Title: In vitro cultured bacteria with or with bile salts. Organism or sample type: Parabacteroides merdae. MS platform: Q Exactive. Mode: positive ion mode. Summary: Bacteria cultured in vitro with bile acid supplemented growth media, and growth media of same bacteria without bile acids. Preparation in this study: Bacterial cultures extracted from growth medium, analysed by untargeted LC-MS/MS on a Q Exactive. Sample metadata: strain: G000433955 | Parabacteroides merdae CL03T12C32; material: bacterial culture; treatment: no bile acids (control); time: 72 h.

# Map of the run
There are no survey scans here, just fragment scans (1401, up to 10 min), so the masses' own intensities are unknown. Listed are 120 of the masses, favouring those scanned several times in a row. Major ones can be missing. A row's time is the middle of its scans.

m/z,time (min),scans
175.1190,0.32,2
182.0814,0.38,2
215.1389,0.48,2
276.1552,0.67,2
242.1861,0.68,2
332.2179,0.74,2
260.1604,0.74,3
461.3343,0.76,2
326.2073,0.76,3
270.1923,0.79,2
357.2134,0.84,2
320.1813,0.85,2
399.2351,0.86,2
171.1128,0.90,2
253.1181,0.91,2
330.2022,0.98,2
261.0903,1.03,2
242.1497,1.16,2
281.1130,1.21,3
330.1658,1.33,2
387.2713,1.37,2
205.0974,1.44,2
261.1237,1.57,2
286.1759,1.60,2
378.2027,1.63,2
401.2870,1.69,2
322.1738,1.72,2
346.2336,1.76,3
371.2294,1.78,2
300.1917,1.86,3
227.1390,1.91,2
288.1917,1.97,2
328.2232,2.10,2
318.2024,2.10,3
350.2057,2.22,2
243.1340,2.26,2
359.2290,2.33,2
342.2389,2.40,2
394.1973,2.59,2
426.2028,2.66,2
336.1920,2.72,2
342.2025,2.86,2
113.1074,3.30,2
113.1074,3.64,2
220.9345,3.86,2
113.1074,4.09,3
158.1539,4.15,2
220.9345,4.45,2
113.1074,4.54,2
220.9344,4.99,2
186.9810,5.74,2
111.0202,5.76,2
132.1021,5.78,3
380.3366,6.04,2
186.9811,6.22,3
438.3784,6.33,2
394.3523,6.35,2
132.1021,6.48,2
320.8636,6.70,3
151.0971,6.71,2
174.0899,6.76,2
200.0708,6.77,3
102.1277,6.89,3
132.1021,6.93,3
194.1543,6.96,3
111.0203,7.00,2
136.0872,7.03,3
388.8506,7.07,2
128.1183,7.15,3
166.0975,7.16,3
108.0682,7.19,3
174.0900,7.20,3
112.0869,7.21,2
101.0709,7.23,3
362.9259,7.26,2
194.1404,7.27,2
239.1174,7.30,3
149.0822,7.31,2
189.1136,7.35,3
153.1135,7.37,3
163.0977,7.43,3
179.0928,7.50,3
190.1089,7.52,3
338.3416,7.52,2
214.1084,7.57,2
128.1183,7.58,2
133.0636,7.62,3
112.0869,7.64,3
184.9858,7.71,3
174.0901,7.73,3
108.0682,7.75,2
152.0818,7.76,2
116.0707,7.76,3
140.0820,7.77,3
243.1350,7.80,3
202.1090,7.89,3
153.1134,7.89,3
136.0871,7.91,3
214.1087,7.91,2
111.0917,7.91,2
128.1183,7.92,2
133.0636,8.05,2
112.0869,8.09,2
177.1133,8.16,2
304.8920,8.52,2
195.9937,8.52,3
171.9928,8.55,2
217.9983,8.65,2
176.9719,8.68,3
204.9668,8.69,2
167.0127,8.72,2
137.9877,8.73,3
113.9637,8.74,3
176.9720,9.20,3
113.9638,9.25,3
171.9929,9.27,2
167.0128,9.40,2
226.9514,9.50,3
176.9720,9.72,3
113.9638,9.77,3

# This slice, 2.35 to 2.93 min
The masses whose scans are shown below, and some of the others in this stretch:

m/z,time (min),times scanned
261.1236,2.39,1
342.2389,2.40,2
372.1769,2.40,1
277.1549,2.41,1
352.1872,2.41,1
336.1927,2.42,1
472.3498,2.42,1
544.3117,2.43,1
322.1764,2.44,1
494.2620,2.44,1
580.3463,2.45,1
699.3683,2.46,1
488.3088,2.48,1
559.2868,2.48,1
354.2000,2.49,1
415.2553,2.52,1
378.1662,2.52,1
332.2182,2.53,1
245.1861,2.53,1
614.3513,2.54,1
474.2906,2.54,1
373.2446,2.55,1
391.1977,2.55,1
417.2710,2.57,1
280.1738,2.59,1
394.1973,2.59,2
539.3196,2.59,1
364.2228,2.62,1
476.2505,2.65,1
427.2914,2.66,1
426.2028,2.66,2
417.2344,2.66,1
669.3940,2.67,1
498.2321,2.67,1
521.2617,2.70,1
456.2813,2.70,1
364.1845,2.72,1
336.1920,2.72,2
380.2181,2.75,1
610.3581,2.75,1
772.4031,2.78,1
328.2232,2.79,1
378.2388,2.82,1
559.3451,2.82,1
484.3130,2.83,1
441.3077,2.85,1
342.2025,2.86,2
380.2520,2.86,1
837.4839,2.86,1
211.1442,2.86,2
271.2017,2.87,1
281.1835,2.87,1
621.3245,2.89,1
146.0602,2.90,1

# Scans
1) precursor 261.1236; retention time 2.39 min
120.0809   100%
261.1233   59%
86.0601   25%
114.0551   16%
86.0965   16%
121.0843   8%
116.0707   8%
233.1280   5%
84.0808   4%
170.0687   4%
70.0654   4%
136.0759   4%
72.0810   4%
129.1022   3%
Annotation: C14H17N2O3+; most likely C14H16N2O3 as [M+H]+. No structure assigned. Likely class: Carboxylic acids and derivatives.
Peak assignments:
- 84.0808 C5H10N+
- 86.0601 C4H8NO+
- 86.0965 C5H12N+
- 114.0551 C5H8NO2+
- 116.0707 C5H10NO2+
- 120.0809 C8H10N+
- 233.1280 C13H17N2O2+ (CO lost)
- 261.1233 precursor
Structure candidates for C14H16N2O3 [M+H]+, most likely first:
- cyclo(Phe-4-Hyp), O=C1C(Cc2ccccc2)N=C(O)C2CC(O)CN12: 0.36
- cyclo(-L-Phe-D-6-Hyp), O=C1C(Cc2ccccc2)N=C(O)C2(O)CCCN12: 0.24
- not listed: 0.40

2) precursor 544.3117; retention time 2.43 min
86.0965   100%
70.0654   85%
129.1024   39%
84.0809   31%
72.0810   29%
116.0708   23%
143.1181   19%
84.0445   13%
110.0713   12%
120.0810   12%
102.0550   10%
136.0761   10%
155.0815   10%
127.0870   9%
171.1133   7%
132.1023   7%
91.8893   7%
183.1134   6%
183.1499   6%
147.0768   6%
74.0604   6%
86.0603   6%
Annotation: Best ion formula, uncertain: C26H43N5NaO6+. Another ion of the same compound would help confirm this.
Peak assignments:
- 70.0654 C4H8N+
- 72.0810 C4H10N+
- 74.0604 C3H8NO+
- 84.0445 C4H6NO+
- 84.0809 C5H10N+
- 86.0603 C4H8NO+
- 86.0965 C5H12N+
- 102.0550 C4H8NO2+
- 110.0713 C5H8N3+
- 116.0708 C5H10NO2+
- 120.0810 C8H10N+
- 127.0870 C6H11N2O+
- 129.1024 C6H13N2O+
- 132.1023 C6H14NO2+
- 136.0761 C8H10NO+
- 143.1181 C7H15N2O+
- 147.0768 C5H11N2O3+
- 155.0815 C7H11N2O2+
- 171.1133 C8H15N2O2+
- 183.1134 C9H15N2O2+
- 183.1499 C10H19N2O+

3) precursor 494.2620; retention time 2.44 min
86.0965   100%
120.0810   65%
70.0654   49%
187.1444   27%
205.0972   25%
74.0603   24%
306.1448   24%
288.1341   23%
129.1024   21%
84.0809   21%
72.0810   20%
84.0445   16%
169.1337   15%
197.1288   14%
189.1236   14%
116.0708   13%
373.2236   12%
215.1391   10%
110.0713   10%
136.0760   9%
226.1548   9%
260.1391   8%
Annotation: C23H36N5O7+; most likely C23H35N5O7 as [M+H]+. No structure assigned. Likely class: Polypeptides.
Peak assignments:
- 70.0654 C4H8N+
- 72.0810 C4H10N+
- 74.0603 C3H8NO+
- 84.0445 C4H6NO+
- 84.0809 C5H10N+
- 86.0965 C5H12N+
- 110.0713 C5H8N3+
- 116.0708 C5H10NO2+
- 120.0810 C8H10N+
- 129.1024 C6H13N2O+
- 136.0760 C8H10NO+
- 169.1337 C9H17N2O+
- 187.1444 C9H19N2O2+
- 189.1236 C8H17N2O3+
- 197.1288 C10H17N2O2+
- 205.0972 C11H13N2O2+
- 215.1391 C10H19N2O3+
- 226.1548 C11H20N3O2+
- 260.1391 C14H18N3O2+
- 288.1341 C15H18N3O3+
- 306.1448 C15H20N3O4+

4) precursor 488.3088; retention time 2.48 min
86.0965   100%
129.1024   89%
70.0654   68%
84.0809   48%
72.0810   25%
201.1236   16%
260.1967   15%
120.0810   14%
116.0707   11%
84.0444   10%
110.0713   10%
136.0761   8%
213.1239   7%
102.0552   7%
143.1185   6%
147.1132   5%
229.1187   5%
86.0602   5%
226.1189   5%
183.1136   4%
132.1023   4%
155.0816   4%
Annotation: C22H42N5O7+; most likely C22H41N5O7 as [M+H]+. No structure assigned. Likely class: Polypeptides.
Peak assignments:
- 70.0654 C4H8N+
- 72.0810 C4H10N+
- 84.0444 C4H6NO+
- 84.0809 C5H10N+
- 86.0602 C4H8NO+
- 86.0965 C5H12N+
- 102.0552 C4H8NO2+
- 110.0713 C5H8N3+
- 116.0707 C5H10NO2+
- 120.0810 C8H10N+
- 129.1024 C6H13N2O+
- 132.1023 C6H14NO2+
- 136.0761 C8H10NO+
- 143.1185 C7H15N2O+
- 147.1132 C6H15N2O2+
- 155.0816 C7H11N2O2+
- 183.1136 C9H15N2O2+
- 201.1236 C9H17N2O3+
- 213.1239 C10H17N2O3+
- 226.1189 C10H16N3O3+
- 229.1187 C10H17N2O4+
- 260.1967 C12H26N3O3+

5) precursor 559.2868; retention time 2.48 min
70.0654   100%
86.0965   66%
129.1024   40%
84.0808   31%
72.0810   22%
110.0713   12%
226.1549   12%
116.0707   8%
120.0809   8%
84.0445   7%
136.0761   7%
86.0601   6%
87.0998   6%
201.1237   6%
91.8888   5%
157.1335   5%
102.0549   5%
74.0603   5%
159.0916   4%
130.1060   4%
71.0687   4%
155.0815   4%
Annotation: By mass alone: 136.0761 C8H10NO+, 129.1024 C6H13N2O+, 120.0809 C8H10N+, 116.0707 C5H10NO2+, 110.0713 C5H8N3+, 86.0965 C5H12N+, 86.0601 C4H8NO+, 84.0808 C5H10N+, 84.0445 C4H6NO+, 72.0810 C4H10N+, 70.0654 C4H8N+. Commonly read as 86.0965 (leucine or isoleucine immonium), 84.0808 (lysine or pipecolate immonium), 70.0654 (proline immonium), though other structures fit. Candidate ion formulas, none certain: C27H39N6O7+, score 0.09. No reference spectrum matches.

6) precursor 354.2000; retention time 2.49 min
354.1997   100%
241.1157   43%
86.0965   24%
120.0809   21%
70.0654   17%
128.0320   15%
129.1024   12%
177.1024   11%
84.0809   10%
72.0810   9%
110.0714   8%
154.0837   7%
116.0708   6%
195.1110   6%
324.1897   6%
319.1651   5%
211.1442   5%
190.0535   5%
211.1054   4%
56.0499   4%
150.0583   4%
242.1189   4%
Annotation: C15H29N3NaO5+; most likely C15H29N3O5 as [M+Na]+. No structure assigned.
Peak assignments:
- 56.0499 C3H6N+
- 70.0654 C4H8N+
- 72.0810 C4H10N+
- 84.0809 C5H10N+
- 86.0965 C5H12N+
- 110.0714 C5H8N3+
- 116.0708 C5H10NO2+
- 120.0809 C8H10N+
- 128.0320 C3H7NNaO3+
- 129.1024 C6H13N2O+
- 154.0837 C6H13NNaO2+
- 177.1024 C10H13N2O+
- 195.1110 C8H16N2NaO2+
- 211.1054 C8H16N2NaO3+
- 211.1442 C11H19N2O2+
- 241.1157 C9H18N2NaO4+
- 324.1897 C14H27N3NaO4+ (CH2O lost)
- 354.1997 precursor

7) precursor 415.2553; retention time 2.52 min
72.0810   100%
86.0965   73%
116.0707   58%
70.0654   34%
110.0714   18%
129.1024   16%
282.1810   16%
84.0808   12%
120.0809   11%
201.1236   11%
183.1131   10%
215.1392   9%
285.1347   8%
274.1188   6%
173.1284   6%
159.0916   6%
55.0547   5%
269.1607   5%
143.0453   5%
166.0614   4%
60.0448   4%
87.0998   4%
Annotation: C19H35N4O6+; most likely C19H34N4O6 as [M+H]+. No structure assigned. Likely class: Polypeptides.
Peak assignments:
- 55.0547 C4H7+
- 60.0448 C2H6NO+
- 70.0654 C4H8N+
- 72.0810 C4H10N+
- 84.0808 C5H10N+
- 86.0965 C5H12N+
- 110.0714 C5H8N3+
- 116.0707 C5H10NO2+
- 120.0809 C8H10N+
- 129.1024 C6H13N2O+
- 143.0453 C5H7N2O3+
- 159.0916 C10H11N2+
- 166.0614 C7H8N3O2+
- 173.1284 C8H17N2O2+
- 183.1131 C9H15N2O2+
- 201.1236 C9H17N2O3+
- 215.1392 C10H19N2O3+
- 269.1607 C12H21N4O3+
- 282.1810 C14H24N3O3+
Structure candidates for C19H34N4O6 [M+H]+, most likely first:
- CCC(C)C(N)C(=O)NC(CO)C(=O)NC(C(=O)N1CCCC1C(=O)O)C(C)C (in silico): 0.16
- not listed: 0.84

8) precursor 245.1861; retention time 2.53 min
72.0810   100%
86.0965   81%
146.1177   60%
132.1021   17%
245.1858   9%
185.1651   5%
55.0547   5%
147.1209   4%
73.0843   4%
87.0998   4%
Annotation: C12H25N2O3+; most likely C12H24N2O3 as [M+H]+. No structure assigned. Likely class: Carboxylic acids and derivatives.
Peak assignments:
- 55.0547 C4H7+
- 72.0810 C4H10N+
- 86.0965 C5H12N+
- 132.1021 C6H14NO2+
- 146.1177 C7H16NO2+ (C5H9NO lost)
- 185.1651 C10H21N2O+ (C2H4O2 lost)
- 245.1858 precursor

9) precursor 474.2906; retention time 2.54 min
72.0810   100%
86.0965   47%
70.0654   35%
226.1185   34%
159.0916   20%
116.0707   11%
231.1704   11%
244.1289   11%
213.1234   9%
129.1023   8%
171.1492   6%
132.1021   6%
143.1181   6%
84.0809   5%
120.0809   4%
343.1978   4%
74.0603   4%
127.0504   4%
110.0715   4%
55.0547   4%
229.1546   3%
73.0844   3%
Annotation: By mass alone: 171.1492 C9H19N2O+, 159.0916 C10H11N2+, 143.1181 C7H15N2O+, 132.1021 C6H14NO2+, 129.1023 C6H13N2O+, 116.0707 C5H10NO2+, 86.0965 C5H12N+, 84.0809 C5H10N+, 72.0810 C4H10N+, 70.0654 C4H8N+. Commonly read as 159.0916 (tryptophan immonium), 86.0965 (leucine or isoleucine immonium), 70.0654 (proline immonium), though other structures fit. Formula: undetermined. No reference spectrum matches.

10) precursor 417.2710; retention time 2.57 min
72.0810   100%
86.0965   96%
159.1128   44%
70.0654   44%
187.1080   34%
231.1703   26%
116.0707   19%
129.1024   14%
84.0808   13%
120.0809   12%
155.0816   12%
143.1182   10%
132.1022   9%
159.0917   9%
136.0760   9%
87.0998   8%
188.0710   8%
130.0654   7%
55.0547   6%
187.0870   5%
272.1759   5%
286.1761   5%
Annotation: C19H37N4O6+; most likely C19H36N4O6 as [M+H]+. No structure assigned.
Peak assignments:
- 55.0547 C4H7+
- 70.0654 C4H8N+
- 72.0810 C4H10N+
- 84.0808 C5H10N+
- 86.0965 C5H12N+
- 116.0707 C5H10NO2+
- 120.0809 C8H10N+
- 129.1024 C6H13N2O+
- 130.0654 C9H8N+
- 132.1022 C6H14NO2+
- 136.0760 C8H10NO+
- 143.1182 C7H15N2O+
- 155.0816 C7H11N2O2+
- 159.0917 C10H11N2+
- 159.1128 C7H15N2O2+
- 187.0870 C11H11N2O+
- 187.1080 C8H15N2O3+
- 188.0710 C11H10NO2+
- 231.1703 C11H23N2O3+
- 272.1759 C16H22N3O+
- 286.1761 C13H24N3O4+

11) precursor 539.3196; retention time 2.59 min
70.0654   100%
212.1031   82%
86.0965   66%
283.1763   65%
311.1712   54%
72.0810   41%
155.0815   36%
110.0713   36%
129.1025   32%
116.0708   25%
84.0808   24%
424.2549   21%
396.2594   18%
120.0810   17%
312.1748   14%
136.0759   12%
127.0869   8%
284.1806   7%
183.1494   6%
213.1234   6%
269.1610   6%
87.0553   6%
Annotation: Best ion formula, uncertain: C25H43N6O7+. Another ion of the same compound would help confirm this.
Peak assignments:
- 70.0654 C4H8N+
- 72.0810 C4H10N+
- 84.0808 C5H10N+
- 86.0965 C5H12N+
- 87.0553 C3H7N2O+
- 110.0713 C5H8N3+
- 116.0708 C5H10NO2+
- 120.0810 C8H10N+
- 127.0869 C6H11N2O+
- 129.1025 C6H13N2O+
- 136.0759 C8H10NO+
- 155.0815 C7H11N2O2+
- 183.1494 C10H19N2O+
- 212.1031 C9H14N3O3+
- 213.1234 C10H17N2O3+
- 269.1610 C12H21N4O3+
- 311.1712 C14H23N4O4+
- 396.2594 C19H34N5O4+
- 424.2549 C20H34N5O5+

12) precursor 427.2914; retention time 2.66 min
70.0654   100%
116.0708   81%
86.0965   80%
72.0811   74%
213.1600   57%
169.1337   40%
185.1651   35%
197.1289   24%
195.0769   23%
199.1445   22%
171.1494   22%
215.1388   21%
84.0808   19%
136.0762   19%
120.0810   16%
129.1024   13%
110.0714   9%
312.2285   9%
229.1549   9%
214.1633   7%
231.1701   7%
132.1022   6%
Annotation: C21H39N4O5+; most likely C21H38N4O5 as [M+H]+. No structure assigned.
Peak assignments:
- 70.0654 C4H8N+
- 72.0811 C4H10N+
- 84.0808 C5H10N+
- 86.0965 C5H12N+
- 110.0714 C5H8N3+
- 116.0708 C5H10NO2+
- 120.0810 C8H10N+
- 129.1024 C6H13N2O+
- 132.1022 C6H14NO2+
- 136.0762 C8H10NO+
- 169.1337 C9H17N2O+
- 171.1494 C9H19N2O+
- 185.1651 C10H21N2O+
- 195.0769 C9H11N2O3+
- 197.1289 C10H17N2O2+
- 199.1445 C10H19N2O2+
- 213.1600 C11H21N2O2+
- 215.1388 C10H19N2O3+
- 229.1549 C11H21N2O3+
- 231.1701 C11H23N2O3+
- 312.2285 C16H30N3O3+
Structure candidates for C21H38N4O5 [M+H]+, most likely first:
- CC(C)CC(N)C(=O)NC(C(=O)NC(C(=O)N1CCCC1C(=O)O)C(C)C)C(C)C (in silico): 0.05
- CCC(C)C(N)C(=O)NC(C(=O)NC(C(=O)N1CCCC1C(=O)O)C(C)C)C(C)C (in silico): 0.05
- not listed: 0.90

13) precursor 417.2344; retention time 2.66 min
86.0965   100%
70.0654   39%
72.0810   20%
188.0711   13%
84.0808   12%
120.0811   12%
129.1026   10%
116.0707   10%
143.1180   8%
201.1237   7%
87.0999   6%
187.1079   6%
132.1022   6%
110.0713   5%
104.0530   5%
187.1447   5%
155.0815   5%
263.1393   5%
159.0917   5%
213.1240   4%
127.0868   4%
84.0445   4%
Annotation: C18H33N4O7+; most likely C18H32N4O7 as [M+H]+. No structure assigned.
Peak assignments:
- 70.0654 C4H8N+
- 72.0810 C4H10N+
- 84.0808 C5H10N+
- 86.0965 C5H12N+
- 110.0713 C5H8N3+
- 116.0707 C5H10NO2+
- 120.0811 C8H10N+
- 129.1026 C6H13N2O+
- 132.1022 C6H14NO2+
- 143.1180 C7H15N2O+
- 155.0815 C7H11N2O2+
- 159.0917 C10H11N2+
- 187.1079 C8H15N2O3+
- 187.1447 C9H19N2O2+
- 188.0711 C11H10NO2+
- 201.1237 C9H17N2O3+

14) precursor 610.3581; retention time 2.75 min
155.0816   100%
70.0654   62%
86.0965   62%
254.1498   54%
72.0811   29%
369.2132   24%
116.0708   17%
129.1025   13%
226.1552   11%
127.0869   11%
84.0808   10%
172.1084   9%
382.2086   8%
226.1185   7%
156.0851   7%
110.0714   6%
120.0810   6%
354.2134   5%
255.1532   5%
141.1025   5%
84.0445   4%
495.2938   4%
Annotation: By mass alone: 172.1084 C7H14N3O2+, 155.0816 C7H11N2O2+, 129.1025 C6H13N2O+, 127.0869 C6H11N2O+, 120.0810 C8H10N+, 116.0708 C5H10NO2+, 110.0714 C5H8N3+, 86.0965 C5H12N+, 84.0808 C5H10N+, 72.0811 C4H10N+, 70.0654 C4H8N+. Commonly read as 86.0965 (leucine or isoleucine immonium), 70.0654 (proline immonium), though other structures fit. Formula: undetermined. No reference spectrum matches.

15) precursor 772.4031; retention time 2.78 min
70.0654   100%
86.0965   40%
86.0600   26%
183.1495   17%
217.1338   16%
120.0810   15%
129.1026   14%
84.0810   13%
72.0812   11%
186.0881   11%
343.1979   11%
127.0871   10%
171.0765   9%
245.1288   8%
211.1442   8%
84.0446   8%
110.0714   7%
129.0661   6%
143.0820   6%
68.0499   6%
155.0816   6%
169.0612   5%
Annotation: Best ion formula, uncertain: C41H54N7O8+.
Peak assignments:
- 68.0499 C4H6N+
- 70.0654 C4H8N+
- 72.0812 C4H10N+
- 84.0446 C4H6NO+
- 84.0810 C5H10N+
- 86.0600 C4H8NO+
- 86.0965 C5H12N+
- 110.0714 C5H8N3+
- 120.0810 C8H10N+
- 127.0871 C6H11N2O+
- 129.0661 C5H9N2O2+
- 129.1026 C6H13N2O+
- 143.0820 C6H11N2O2+
- 155.0816 C7H11N2O2+
- 169.0612 C7H9N2O3+
- 171.0765 C7H11N2O3+
- 183.1495 C10H19N2O+
- 186.0881 C7H12N3O3+
- 211.1442 C11H19N2O2+
- 217.1338 C13H17N2O+
- 245.1288 C14H17N2O2+
- 343.1979 C15H27N4O5+

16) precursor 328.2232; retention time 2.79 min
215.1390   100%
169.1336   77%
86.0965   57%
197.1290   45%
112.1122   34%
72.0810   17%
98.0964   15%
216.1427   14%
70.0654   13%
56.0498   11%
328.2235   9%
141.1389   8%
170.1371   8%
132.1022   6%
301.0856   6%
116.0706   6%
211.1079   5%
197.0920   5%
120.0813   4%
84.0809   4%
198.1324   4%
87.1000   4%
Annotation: C16H30N3O4+; most likely C16H29N3O4 as [M+H]+. No structure assigned. Likely class: Carboxylic acids and derivatives.
Peak assignments:
- 56.0498 C3H6N+
- 70.0654 C4H8N+
- 72.0810 C4H10N+
- 84.0809 C5H10N+
- 86.0965 C5H12N+
- 98.0964 C6H12N+
- 112.1122 C7H14N+
- 116.0706 C5H10NO2+
- 120.0813 C8H10N+
- 132.1022 C6H14NO2+
- 141.1389 C8H17N2+
- 169.1336 C9H17N2O+
- 197.0920 C9H13N2O3+
- 197.1290 C10H17N2O2+
- 211.1079 C10H15N2O3+
- 215.1390 C10H19N2O3+
- 328.2235 precursor

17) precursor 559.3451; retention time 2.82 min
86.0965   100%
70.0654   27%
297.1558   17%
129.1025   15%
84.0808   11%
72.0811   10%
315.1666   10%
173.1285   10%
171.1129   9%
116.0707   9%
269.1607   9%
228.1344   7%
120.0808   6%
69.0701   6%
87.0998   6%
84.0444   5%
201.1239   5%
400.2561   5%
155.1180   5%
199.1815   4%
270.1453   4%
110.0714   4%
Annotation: C25H47N6O8+; most likely C25H46N6O8 as [M+H]+. No structure assigned.
Peak assignments:
- 69.0701 C5H9+
- 70.0654 C4H8N+
- 72.0811 C4H10N+
- 84.0444 C4H6NO+
- 84.0808 C5H10N+
- 86.0965 C5H12N+
- 116.0707 C5H10NO2+
- 120.0808 C8H10N+
- 129.1025 C6H13N2O+
- 155.1180 C8H15N2O+
- 171.1129 C8H15N2O2+
- 173.1285 C8H17N2O2+
- 201.1239 C9H17N2O3+
- 228.1344 C10H18N3O3+
- 269.1607 C12H21N4O3+
- 297.1558 C13H21N4O4+
- 315.1666 C13H23N4O5+
- 400.2561 C18H34N5O5+

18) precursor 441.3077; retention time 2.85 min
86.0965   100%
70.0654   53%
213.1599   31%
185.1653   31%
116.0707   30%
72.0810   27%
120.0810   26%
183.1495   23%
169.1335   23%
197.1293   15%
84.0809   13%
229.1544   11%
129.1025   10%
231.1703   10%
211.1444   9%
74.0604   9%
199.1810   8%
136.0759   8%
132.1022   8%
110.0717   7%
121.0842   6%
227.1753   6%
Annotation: C22H41N4O5+; most likely C22H40N4O5 as [M+H]+. No structure assigned.
Peak assignments:
- 70.0654 C4H8N+
- 72.0810 C4H10N+
- 74.0604 C3H8NO+
- 84.0809 C5H10N+
- 86.0965 C5H12N+
- 110.0717 C5H8N3+
- 116.0707 C5H10NO2+
- 120.0810 C8H10N+
- 129.1025 C6H13N2O+
- 132.1022 C6H14NO2+
- 136.0759 C8H10NO+
- 169.1335 C9H17N2O+
- 183.1495 C10H19N2O+
- 185.1653 C10H21N2O+
- 197.1293 C10H17N2O2+
- 199.1810 C11H23N2O+
- 211.1444 C11H19N2O2+
- 213.1599 C11H21N2O2+
- 227.1753 C12H23N2O2+
- 229.1544 C11H21N2O3+
- 231.1703 C11H23N2O3+

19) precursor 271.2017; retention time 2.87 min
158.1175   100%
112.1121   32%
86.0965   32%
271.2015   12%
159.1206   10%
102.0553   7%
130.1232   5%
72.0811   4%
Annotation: C14H27N2O3+; most likely C14H26N2O3 as [M+H]+. No structure assigned. Likely class: Carboxylic acids and derivatives.
Peak assignments:
- 86.0965 C5H12N+
- 102.0553 C4H8NO2+
- 112.1121 C7H14N+
- 130.1232 C7H16NO+
- 158.1175 C8H16NO2+
- 271.2015 precursor
Structure candidates for C14H26N2O3 [M+H]+, most likely first:
- CC(C)CC(NC(C)C(=O)NC1CCCC1)C(=O)O: 0.45
- CC(C)CC(NC(C)C(=O)N1CCCCC1)C(=O)O: 0.19
- not listed: 0.36

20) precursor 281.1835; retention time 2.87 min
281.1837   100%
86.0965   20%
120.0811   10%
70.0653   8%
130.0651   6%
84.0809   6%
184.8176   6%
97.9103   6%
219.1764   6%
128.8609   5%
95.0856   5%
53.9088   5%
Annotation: C13H26N2NaO3+; most likely C13H26N2O3 as [M+Na]+. No structure assigned. Likely class: Carboxylic acids and derivatives. Another ion of the same compound would help confirm this.
Peak assignments:
- 70.0653 C4H8N+
- 84.0809 C5H10N+
- 86.0965 C5H12N+
- 95.0856 C7H11+
- 120.0811 C8H10N+
- 130.0651 C9H8N+
- 281.1837 precursor

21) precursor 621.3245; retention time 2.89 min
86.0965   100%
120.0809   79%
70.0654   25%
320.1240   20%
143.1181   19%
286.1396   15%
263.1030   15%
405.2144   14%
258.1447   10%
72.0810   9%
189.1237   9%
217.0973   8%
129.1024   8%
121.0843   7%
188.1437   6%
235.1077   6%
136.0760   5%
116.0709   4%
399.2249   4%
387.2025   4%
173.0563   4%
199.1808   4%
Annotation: C29H45N6O9+; most likely C29H44N6O9 as [M+H]+. No structure assigned.
Peak assignments:
- 70.0654 C4H8N+
- 72.0810 C4H10N+
- 86.0965 C5H12N+
- 116.0709 C5H10NO2+
- 120.0809 C8H10N+
- 129.1024 C6H13N2O+
- 136.0760 C8H10NO+
- 143.1181 C7H15N2O+
- 188.1437 C13H18N+
- 189.1237 C8H17N2O3+
- 217.0973 C12H13N2O2+
- 235.1077 C12H15N2O3+
- 258.1447 C11H20N3O4+
- 263.1030 C13H15N2O4+
- 286.1396 C12H20N3O5+
- 320.1240 C15H18N3O5+
- 399.2249 C18H31N4O6+
- 405.2144 C20H29N4O5+

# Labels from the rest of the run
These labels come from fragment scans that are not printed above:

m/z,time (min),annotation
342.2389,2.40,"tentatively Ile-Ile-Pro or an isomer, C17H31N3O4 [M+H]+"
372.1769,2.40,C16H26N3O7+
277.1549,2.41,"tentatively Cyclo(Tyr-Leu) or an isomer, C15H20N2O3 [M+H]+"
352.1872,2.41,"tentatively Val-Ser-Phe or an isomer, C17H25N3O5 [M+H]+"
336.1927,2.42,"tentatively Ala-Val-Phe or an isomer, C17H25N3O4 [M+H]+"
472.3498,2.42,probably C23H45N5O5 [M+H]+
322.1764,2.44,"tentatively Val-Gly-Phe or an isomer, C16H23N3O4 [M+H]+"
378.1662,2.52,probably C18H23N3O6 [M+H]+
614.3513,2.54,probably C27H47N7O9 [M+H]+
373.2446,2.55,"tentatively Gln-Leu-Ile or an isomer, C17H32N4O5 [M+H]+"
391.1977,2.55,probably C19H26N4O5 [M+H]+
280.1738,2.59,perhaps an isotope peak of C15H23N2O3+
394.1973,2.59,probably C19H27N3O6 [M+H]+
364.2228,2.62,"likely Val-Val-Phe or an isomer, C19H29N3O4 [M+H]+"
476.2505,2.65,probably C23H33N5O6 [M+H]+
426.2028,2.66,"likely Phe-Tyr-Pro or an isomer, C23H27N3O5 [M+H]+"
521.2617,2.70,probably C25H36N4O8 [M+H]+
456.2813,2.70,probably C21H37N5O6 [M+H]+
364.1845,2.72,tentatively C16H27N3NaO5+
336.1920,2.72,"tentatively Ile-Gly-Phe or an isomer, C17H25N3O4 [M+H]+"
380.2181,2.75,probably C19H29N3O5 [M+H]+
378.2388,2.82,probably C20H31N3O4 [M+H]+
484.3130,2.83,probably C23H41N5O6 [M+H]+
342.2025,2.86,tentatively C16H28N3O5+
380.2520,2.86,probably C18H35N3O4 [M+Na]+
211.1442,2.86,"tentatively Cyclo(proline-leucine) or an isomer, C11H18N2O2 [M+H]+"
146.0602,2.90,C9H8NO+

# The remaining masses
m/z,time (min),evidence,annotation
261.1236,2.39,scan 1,probably C14H16N2O3 [M+H]+
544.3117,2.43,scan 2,tentatively C26H43N5NaO6+
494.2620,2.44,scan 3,probably C23H35N5O7 [M+H]+
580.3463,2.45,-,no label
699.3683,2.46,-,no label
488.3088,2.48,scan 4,probably C22H41N5O7 [M+H]+
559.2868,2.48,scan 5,no label
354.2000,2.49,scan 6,probably C15H29N3O5 [M+Na]+
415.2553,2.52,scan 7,probably C19H34N4O6 [M+H]+
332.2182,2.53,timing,probably [M+H]+ of the molecule that gives 354.2000 (C15H29N3O5)
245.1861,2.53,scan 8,probably C12H24N2O3 [M+H]+
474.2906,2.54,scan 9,no label
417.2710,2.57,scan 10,probably C19H36N4O6 [M+H]+
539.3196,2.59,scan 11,tentatively C25H43N6O7+
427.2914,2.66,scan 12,probably C21H38N4O5 [M+H]+
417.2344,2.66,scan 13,probably C18H32N4O7 [M+H]+
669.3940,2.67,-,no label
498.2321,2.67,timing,probably [M+Na]+ of the molecule that gives 476.2505 (C23H33N5O6)
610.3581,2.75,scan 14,no label
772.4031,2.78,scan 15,tentatively C41H54N7O8+
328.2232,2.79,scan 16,probably C16H29N3O4 [M+H]+
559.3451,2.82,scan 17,probably C25H46N6O8 [M+H]+
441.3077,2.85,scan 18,probably C22H40N4O5 [M+H]+
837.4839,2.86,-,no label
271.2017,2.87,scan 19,probably C14H26N2O3 [M+H]+
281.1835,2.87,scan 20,probably C13H26N2O3 [M+Na]+
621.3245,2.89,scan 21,probably C29H44N6O9 [M+H]+

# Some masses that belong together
- At 2.49 min, 2 masses probably come from one molecule, C15H29N3O5: 354.2000 [M+Na]+ and 332.2182 [M+H]+.
- At 2.65 min, 2 masses probably come from one molecule, C23H33N5O6: 476.2505 [M+H]+ and 498.2321 [M+Na]+.